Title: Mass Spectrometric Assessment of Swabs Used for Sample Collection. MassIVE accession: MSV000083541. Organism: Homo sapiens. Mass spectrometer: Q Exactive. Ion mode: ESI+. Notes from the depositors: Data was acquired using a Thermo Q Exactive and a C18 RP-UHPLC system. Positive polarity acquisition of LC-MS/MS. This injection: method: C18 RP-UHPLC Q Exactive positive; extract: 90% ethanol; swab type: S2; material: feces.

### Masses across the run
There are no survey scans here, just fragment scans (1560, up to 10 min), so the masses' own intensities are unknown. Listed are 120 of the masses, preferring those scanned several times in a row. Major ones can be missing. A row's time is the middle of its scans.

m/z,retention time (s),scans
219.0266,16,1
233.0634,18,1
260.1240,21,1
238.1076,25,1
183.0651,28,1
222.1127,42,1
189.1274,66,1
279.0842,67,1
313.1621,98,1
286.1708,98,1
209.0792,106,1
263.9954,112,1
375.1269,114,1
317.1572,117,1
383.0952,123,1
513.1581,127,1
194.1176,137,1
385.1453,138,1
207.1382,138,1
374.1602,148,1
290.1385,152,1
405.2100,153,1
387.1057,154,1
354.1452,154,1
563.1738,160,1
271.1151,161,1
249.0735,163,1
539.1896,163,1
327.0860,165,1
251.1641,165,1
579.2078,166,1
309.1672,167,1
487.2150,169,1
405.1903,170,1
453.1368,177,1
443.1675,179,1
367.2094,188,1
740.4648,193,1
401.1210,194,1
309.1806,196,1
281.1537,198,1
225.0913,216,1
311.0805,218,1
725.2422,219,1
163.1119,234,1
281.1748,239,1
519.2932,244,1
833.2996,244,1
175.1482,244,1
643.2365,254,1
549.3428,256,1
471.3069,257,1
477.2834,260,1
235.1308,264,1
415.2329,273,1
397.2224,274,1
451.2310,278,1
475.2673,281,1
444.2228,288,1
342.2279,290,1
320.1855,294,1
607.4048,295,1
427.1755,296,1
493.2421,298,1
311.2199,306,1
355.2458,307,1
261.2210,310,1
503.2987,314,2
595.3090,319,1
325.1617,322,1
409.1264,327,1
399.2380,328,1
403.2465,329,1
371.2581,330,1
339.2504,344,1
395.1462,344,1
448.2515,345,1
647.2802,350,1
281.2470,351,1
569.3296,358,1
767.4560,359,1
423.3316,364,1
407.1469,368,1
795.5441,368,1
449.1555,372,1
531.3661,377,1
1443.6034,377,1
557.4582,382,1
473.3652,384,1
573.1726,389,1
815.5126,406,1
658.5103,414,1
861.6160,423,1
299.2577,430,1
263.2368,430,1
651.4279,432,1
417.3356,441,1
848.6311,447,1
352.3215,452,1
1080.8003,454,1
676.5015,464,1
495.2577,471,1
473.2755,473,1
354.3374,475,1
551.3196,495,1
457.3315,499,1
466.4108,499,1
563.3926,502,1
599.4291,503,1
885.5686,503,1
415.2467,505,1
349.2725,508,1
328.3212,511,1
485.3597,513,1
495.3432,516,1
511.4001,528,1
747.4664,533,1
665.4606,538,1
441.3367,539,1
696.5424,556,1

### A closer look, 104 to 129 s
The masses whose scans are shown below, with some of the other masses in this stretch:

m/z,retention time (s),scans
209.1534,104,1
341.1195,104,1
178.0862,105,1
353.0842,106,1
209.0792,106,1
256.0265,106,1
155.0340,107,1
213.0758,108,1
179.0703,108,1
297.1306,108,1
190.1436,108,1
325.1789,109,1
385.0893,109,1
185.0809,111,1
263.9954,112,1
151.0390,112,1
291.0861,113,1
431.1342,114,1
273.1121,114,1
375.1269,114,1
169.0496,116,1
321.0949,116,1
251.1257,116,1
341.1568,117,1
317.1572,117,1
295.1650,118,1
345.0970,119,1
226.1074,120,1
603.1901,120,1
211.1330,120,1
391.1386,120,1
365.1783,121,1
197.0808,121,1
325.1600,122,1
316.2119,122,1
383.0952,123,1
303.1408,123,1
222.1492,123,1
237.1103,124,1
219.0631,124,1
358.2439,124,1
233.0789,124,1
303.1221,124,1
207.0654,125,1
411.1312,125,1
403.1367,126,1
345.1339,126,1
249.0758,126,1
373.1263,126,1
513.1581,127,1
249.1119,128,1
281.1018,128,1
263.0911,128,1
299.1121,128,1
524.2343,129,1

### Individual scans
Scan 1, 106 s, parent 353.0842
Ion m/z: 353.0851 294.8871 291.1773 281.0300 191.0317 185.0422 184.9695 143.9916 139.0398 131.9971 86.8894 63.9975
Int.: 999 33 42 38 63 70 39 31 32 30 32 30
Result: Tentative composition C14H18NaO9+.

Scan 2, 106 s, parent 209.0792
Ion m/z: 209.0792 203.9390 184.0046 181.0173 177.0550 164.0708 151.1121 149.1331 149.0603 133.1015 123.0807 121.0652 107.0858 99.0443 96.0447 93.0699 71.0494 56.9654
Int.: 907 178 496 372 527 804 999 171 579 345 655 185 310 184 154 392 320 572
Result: Fragments with one fitting formula: 133.1015 C10H13+, 123.0807 C8H11O+, 107.0858 C8H11+, 99.0443 C5H7O2+, 93.0699 C7H9+, 71.0494 C4H7O+.

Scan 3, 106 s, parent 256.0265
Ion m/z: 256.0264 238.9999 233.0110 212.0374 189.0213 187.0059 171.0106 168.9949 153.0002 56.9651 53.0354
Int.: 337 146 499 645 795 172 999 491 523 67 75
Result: Probably not a sample metabolite as such: iron adduct ion, FeC9H14NO4+.

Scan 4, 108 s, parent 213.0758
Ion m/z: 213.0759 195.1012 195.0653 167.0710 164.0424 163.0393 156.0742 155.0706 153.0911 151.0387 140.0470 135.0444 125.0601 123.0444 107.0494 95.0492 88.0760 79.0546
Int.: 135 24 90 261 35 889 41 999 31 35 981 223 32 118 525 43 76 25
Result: [M+H]+ of C10H12O5, probably Danielone, COc1cc(C(=O)CO)cc(OC)c1O. Class: Organooxygen compounds.
Ranked candidates for C10H12O5 [M+H]+: Danielone, COc1cc(C(=O)CO)cc(OC)c1O, p=0.75; something else, p=0.25
Peak assignments: 95.0492: C6H7O+; 107.0494: C7H7O+; 123.0444: C7H7O2+ loss of C3H6O3; 135.0444: C8H7O2+ methylenedioxybenzyl or methoxybenzoyl; 140.0470: C7H8O3+•; 155.0706: C8H11O3+ (*c1cc(OC)c(O)c(OC)c1); 163.0393: C9H7O3+; 167.0710: C9H11O3+ loss of CH2O2; 195.0653: C10H11O4+ loss of H2O; 213.0759: precursor

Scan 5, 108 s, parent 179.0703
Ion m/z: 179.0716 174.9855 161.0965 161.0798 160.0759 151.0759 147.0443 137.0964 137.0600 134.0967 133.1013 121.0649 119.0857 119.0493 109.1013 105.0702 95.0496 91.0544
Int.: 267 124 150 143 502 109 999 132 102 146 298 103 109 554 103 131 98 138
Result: [M+H]+ of C10H10O3; a weak lead is Methyl 4-hydroxycinnamate, COC(=O)C=Cc1ccc(O)cc1 or something close to it.
Ranked candidates for C10H10O3 [M+H]+: Methyl 4-hydroxycinnamate, COC(=O)C=Cc1ccc(O)cc1, p=0.38; Coniferyl aldehyde, COc1cc(C=CC=O)ccc1O, p=0.07; something else, p=0.55
Peak assignments: 91.0544: C7H7+ loss of C3H4O3; 95.0496: C6H7O+ loss of C4H4O2; 105.0702: C8H9+ loss of C2H2O3; 119.0493: C8H7O+ loss of C2H4O2; 121.0649: C8H9O+ loss of C2H2O2; 137.0600: C8H9O2+ loss of C2H2O; 147.0443: C9H7O2+ loss of CH4O; 151.0759: C9H11O2+ loss of CO; 179.0716: precursor

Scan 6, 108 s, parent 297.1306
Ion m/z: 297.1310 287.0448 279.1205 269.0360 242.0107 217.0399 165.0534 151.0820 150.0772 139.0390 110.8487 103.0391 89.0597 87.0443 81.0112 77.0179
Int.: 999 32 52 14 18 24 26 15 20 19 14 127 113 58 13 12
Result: Tentative composition C13H22NaO6+. This ion alone may not settle the call.
Peak assignments: 87.0443: C4H7O2+; 89.0597: C4H9O2+; 103.0391: C4H7O3+; 139.0390: C7H7O3+; 165.0534: C7H10NaO3+; 279.1205: C13H20NaO5+ loss of H2O; 297.1310: precursor

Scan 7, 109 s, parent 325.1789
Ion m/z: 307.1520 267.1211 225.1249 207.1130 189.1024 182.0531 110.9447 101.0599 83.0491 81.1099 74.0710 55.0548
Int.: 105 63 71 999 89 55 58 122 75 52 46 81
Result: Fragments with one fitting formula: 101.0599 C5H9O2+, 55.0548 C4H7+. Tentative formulas, best first: C13H29N2O5S+ 0.12.

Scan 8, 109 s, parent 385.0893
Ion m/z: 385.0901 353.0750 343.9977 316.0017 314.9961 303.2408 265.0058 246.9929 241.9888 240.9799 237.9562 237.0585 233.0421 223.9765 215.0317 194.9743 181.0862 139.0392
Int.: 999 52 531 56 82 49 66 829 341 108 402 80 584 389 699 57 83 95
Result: Tentative composition C18H18NaO8+. This scan alone may not settle the call.

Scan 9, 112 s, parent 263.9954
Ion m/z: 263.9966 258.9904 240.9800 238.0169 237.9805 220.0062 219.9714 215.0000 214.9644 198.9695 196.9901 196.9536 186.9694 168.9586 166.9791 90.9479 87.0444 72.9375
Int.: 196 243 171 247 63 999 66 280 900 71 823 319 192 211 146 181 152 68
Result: Probably not a sample metabolite as such: iron adduct ion, FeC10H10NO4+.

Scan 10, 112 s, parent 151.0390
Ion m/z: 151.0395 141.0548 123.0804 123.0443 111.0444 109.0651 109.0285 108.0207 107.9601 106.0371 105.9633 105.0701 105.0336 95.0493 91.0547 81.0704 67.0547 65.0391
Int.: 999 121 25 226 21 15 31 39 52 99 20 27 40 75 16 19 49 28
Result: The ion is C8H7O3+. This scan alone may not settle the call.
Peak assignments: 65.0391: C5H5+ loss of C3H2O3; 67.0547: C5H7+ loss of C3O3; 95.0493: C6H7O+ loss of C2O2; 105.0336: C7H5O+ loss of CH2O2; 108.0207: C6H4O2+•; 109.0285: C6H5O2+ loss of C2H2O; 123.0443: C7H7O2+ loss of CO; 151.0395: precursor

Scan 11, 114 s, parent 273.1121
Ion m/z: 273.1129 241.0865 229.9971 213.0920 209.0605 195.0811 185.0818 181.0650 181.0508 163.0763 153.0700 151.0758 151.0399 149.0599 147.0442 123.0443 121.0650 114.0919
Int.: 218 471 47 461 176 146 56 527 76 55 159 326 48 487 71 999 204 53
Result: Ion C16H17O4+, likely [M+H]+ of C16H16O4; structure open. Class: Stilbenes.
Peak assignments: 121.0650: C8H9O+; 123.0443: C7H7O2+; 147.0442: C9H7O2+; 149.0599: C9H9O2+; 151.0399: C8H7O3+; 151.0758: C9H11O2+; 153.0700: C12H9+; 163.0763: C10H11O2+; 181.0508: C9H9O4+ loss of C7H8; 181.0650: C13H9O+ loss of C3H8O3; 185.0818: C9H13O4+ loss of C7H4; 195.0811: C14H11O+ loss of C2H6O3; 209.0605: C14H9O2+; 213.0920: C14H13O2+ loss of C2H4O2; 241.0865: C15H13O3+ loss of CH4O; 273.1129: precursor

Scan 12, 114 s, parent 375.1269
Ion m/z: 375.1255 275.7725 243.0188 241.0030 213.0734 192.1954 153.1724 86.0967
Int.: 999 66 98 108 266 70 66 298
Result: Precursor loses C6H10O5 to 213.0734. Fragments with one fitting formula: 86.0967 C5H12N+. Often a marker: 86.0967 (leucine or isoleucine immonium); isomers are possible.

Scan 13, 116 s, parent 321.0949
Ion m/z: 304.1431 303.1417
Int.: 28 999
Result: Tentative composition C14H18NaO7+. This ion alone may not settle the call. Much of the strong signal is not assigned to this ion.

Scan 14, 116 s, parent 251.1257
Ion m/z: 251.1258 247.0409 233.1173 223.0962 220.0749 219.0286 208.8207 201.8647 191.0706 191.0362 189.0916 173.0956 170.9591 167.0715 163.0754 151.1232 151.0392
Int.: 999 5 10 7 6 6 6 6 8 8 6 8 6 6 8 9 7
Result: The ion is C12H20NaO4+. This ion alone may not settle the call.

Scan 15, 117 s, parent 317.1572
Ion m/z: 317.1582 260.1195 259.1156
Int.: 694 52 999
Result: Tentative composition C13H26NaO7+.
Peak assignments: 259.1156: C10H20NaO6+ loss of C3H6O; 317.1582: precursor

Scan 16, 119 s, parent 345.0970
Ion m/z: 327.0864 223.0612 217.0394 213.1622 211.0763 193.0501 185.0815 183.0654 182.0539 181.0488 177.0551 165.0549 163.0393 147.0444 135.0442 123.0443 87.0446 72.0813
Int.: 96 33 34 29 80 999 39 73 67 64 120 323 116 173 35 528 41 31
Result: Ion C18H17O7+, likely [M+H]+ of C18H16O7; structure open.
Peak assignments: 87.0446: C4H7O2+; 123.0443: C7H7O2+; 147.0444: C9H7O2+; 163.0393: C9H7O3+; 165.0549: C9H9O3+; 177.0551: C10H9O3+; 183.0654: C9H11O4+; 193.0501: C10H9O4+; 211.0763: C14H11O2+; 327.0864: C18H15O6+ loss of H2O

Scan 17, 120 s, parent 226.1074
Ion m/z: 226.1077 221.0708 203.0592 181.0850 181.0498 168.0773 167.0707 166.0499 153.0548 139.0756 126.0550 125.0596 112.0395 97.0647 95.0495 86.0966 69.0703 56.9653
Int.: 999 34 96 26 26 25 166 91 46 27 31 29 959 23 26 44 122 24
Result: Ion C11H16NO4+, likely [M+H]+ of C11H15NO4; structure open.
Peak assignments: 69.0703: C5H9+; 86.0966: C5H12N+; 112.0395: C5H6NO2+; 153.0548: C8H9O3+ loss of C3H7NO; 166.0499: C8H8NO3+ loss of C3H8O; 167.0707: C9H11O3+ loss of C2H5NO; 226.1077: precursor

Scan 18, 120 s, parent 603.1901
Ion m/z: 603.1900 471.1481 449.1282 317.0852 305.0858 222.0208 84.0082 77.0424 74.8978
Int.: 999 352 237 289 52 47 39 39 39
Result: The ion is C24H36NaO16+.
Peak assignments: 317.0852: C11H18NaO9+; 471.1481: C19H28NaO12+; 603.1900: precursor

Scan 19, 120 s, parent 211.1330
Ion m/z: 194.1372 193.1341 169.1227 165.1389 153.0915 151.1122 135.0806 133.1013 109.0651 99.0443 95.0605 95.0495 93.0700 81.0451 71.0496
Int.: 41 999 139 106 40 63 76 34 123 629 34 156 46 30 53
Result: Ion C12H19O3+, likely [M+H]+ of C12H18O3; structure open.

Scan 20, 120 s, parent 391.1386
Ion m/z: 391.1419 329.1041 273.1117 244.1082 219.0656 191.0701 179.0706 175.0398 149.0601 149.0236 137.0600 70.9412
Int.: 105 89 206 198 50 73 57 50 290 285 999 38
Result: Tentative composition C20H23O8+.
Peak assignments: 137.0600: C8H9O2+; 149.0236: C8H5O3+; 149.0601: C9H9O2+; 175.0398: C10H7O3+; 179.0706: C10H11O3+; 191.0701: C11H11O3+; 219.0656: C12H11O4+; 273.1117: C16H17O4+; 329.1041: C18H17O6+ loss of C2H6O2; 391.1419: precursor

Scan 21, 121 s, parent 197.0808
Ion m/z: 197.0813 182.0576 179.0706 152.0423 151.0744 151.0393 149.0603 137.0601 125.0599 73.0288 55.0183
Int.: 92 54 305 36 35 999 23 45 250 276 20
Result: Tentatively beta-Hydroxypropiovanillone, COc1cc(C(=O)CCO)ccc1O (C10H12O4, [M+H]+). Class: Organooxygen compounds.
Ranked candidates for C10H12O4 [M+H]+: beta-Hydroxypropiovanillone, COc1cc(C(=O)CCO)ccc1O, p=0.57; 3-hydroxy-1-(3-hydroxy-4-methoxyphenyl)propan-1-one, COc1ccc(C(=O)CCO)cc1O, p=0.03; something else, p=0.40
Peak assignments: 73.0288: C3H5O2+; 125.0599: C7H9O2+ loss of C3H4O2; 137.0601: C8H9O2+ loss of C2H4O2; 151.0393: C8H7O3+ loss of C2H6O; 179.0706: C10H11O3+ loss of H2O; 197.0813: precursor

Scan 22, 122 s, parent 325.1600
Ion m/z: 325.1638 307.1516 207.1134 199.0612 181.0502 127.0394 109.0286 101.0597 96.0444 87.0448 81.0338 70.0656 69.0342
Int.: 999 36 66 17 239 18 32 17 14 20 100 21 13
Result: Fragments with one fitting formula: 127.0394 C6H7O3+, 109.0286 C6H5O2+, 96.0444 C5H6NO+, 87.0448 C4H7O2+, 81.0338 C5H5O+, 70.0656 C4H8N+, 69.0342 C4H5O+.

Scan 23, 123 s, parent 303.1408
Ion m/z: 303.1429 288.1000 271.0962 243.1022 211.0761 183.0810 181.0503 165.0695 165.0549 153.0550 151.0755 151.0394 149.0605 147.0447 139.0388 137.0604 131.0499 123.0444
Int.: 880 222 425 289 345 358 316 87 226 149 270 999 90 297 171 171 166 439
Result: Probably not a sample metabolite as such: calcium adduct ion, CaC12H27N2O2S+.

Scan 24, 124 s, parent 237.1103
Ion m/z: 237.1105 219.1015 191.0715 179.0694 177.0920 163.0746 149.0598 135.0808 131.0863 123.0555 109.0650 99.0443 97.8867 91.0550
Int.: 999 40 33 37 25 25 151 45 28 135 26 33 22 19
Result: Tentative composition C11H18NaO4+. This ion alone may not settle the call.
Peak assignments: 91.0550: C7H7+; 99.0443: C5H7O2+; 109.0650: C7H9O+; 131.0863: C10H11+; 135.0808: C9H11O+; 149.0598: C9H9O2+; 177.0920: C11H13O2+; 237.1105: precursor

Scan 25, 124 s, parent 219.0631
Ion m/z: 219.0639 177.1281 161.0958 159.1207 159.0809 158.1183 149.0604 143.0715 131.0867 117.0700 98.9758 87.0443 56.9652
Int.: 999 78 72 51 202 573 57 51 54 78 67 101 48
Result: Appears at about the same time as scan 21, and together they fit one molecule, C10H12O4, as [M+H]+ there and [M+Na]+ here. So this ion is probably C10H12NaO4+.

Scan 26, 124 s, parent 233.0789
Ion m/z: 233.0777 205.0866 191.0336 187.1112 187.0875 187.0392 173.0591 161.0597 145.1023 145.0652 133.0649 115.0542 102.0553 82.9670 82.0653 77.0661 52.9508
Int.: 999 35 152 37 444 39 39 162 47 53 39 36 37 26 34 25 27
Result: Fragments with one fitting formula: 115.0542 C9H7+, 102.0553 C4H8NO2+, 82.0653 C5H8N+.

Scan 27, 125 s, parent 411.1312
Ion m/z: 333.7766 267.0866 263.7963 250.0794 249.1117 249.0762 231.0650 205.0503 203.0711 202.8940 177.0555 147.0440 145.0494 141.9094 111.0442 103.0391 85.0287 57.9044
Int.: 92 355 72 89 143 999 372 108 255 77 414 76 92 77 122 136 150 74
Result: Tentative composition C19H23O10+.
Peak assignments: 85.0287: C4H5O2+; 103.0391: C4H7O3+; 111.0442: C6H7O2+; 145.0494: C6H9O4+; 147.0440: C9H7O2+; 177.0555: C10H9O3+; 203.0711: C12H11O3+; 205.0503: C11H9O4+; 231.0650: C13H11O4+; 249.0762: C13H13O5+; 249.1117: C14H17O4+; 267.0866: C13H15O6+

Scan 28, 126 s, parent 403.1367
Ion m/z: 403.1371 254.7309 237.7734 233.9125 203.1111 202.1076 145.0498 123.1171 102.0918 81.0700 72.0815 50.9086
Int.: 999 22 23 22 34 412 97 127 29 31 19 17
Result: Fragments with one fitting formula: 123.1171 C9H15+, 102.0918 C5H12NO+, 81.0700 C6H9+.

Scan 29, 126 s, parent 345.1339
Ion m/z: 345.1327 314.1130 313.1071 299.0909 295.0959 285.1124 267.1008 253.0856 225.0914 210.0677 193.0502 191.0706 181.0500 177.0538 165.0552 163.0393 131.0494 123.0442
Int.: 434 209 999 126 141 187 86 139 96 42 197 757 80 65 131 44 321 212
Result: The ion is C19H21O6+. This scan alone may not settle the call.
Peak assignments: 123.0442: C7H7O2+; 131.0494: C9H7O+; 163.0393: C9H7O3+; 165.0552: C9H9O3+; 181.0500: C9H9O4+; 191.0706: C11H11O3+; 193.0502: C10H9O4+; 225.0914: C15H13O2+; 253.0856: C16H13O3+ loss of C3H8O3; 267.1008: C17H15O3+ loss of C2H6O3; 285.1124: C17H17O4+ loss of C2H4O2; 295.0959: C18H15O4+; 299.0909: C17H15O5+ loss of C2H6O; 313.1071: C18H17O5+ loss of CH4O; 345.1327: precursor

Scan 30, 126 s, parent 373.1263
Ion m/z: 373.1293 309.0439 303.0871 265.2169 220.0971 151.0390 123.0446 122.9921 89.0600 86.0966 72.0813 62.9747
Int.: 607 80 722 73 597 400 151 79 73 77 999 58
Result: Fragments with one fitting formula: 123.0446 C7H7O2+, 89.0600 C4H9O2+, 86.0966 C5H12N+, 72.0813 C4H10N+.

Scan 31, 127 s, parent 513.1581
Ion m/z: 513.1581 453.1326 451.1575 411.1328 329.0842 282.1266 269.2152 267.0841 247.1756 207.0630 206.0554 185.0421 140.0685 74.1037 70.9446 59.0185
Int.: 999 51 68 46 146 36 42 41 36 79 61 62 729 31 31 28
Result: The ion is C21H30NaO13+. This scan alone may not settle the call.

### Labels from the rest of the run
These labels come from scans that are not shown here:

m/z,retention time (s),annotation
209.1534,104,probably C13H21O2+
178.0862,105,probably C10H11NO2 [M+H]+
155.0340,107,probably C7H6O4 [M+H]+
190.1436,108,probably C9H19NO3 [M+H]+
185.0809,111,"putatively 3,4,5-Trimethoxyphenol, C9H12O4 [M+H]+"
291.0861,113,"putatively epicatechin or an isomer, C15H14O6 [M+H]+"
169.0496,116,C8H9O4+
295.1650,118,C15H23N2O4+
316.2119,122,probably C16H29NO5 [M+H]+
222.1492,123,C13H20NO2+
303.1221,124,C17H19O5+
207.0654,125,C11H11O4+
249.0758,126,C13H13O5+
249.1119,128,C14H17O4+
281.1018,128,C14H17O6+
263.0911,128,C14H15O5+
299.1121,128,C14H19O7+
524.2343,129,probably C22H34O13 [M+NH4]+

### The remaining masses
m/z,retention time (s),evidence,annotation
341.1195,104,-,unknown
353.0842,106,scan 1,tentatively C14H18NaO9+
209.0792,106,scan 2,unknown
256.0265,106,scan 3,probably an iron adduct ion
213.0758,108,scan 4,"likely Danielone, C10H12O5 [M+H]+"
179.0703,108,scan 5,"tentatively Methyl 4-hydroxycinnamate or an isomer, C10H10O3 [M+H]+"
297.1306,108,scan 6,tentatively C13H22NaO6+
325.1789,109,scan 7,unknown
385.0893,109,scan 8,tentatively C18H18NaO8+
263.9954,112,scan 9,probably an iron adduct ion
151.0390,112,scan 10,probably C8H7O3+
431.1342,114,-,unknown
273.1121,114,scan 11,probably C16H16O4 [M+H]+
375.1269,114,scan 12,unknown
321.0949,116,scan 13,tentatively C14H18NaO7+ (the spectrum may be mixed)
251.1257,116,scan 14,probably C12H20NaO4+
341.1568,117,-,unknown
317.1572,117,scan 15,tentatively C13H26NaO7+
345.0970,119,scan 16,probably C18H16O7 [M+H]+
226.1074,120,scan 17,probably C11H15NO4 [M+H]+
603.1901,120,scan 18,C24H36NaO16+
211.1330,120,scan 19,probably C12H18O3 [M+H]+
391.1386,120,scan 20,tentatively C20H23O8+
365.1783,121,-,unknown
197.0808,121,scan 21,"tentatively beta-Hydroxypropiovanillone, C10H12O4 [M+H]+"
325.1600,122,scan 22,unknown
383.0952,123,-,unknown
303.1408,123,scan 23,probably a calcium adduct ion
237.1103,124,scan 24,tentatively C11H18NaO4+
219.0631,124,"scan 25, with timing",probably [M+Na]+ of the molecule that gives 197.0808 (tentatively beta-Hydroxypropiovanillone)
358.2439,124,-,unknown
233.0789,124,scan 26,unknown
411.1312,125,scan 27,tentatively C19H23O10+
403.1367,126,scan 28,unknown
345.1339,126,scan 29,probably C19H21O6+
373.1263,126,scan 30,unknown
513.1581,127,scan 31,probably C21H30NaO13+

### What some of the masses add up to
- At 121 s, 2 masses probably come from one molecule, tentatively beta-Hydroxypropiovanillone (C10H12O4): 197.0808 [M+H]+ and 219.0631 [M+Na]+.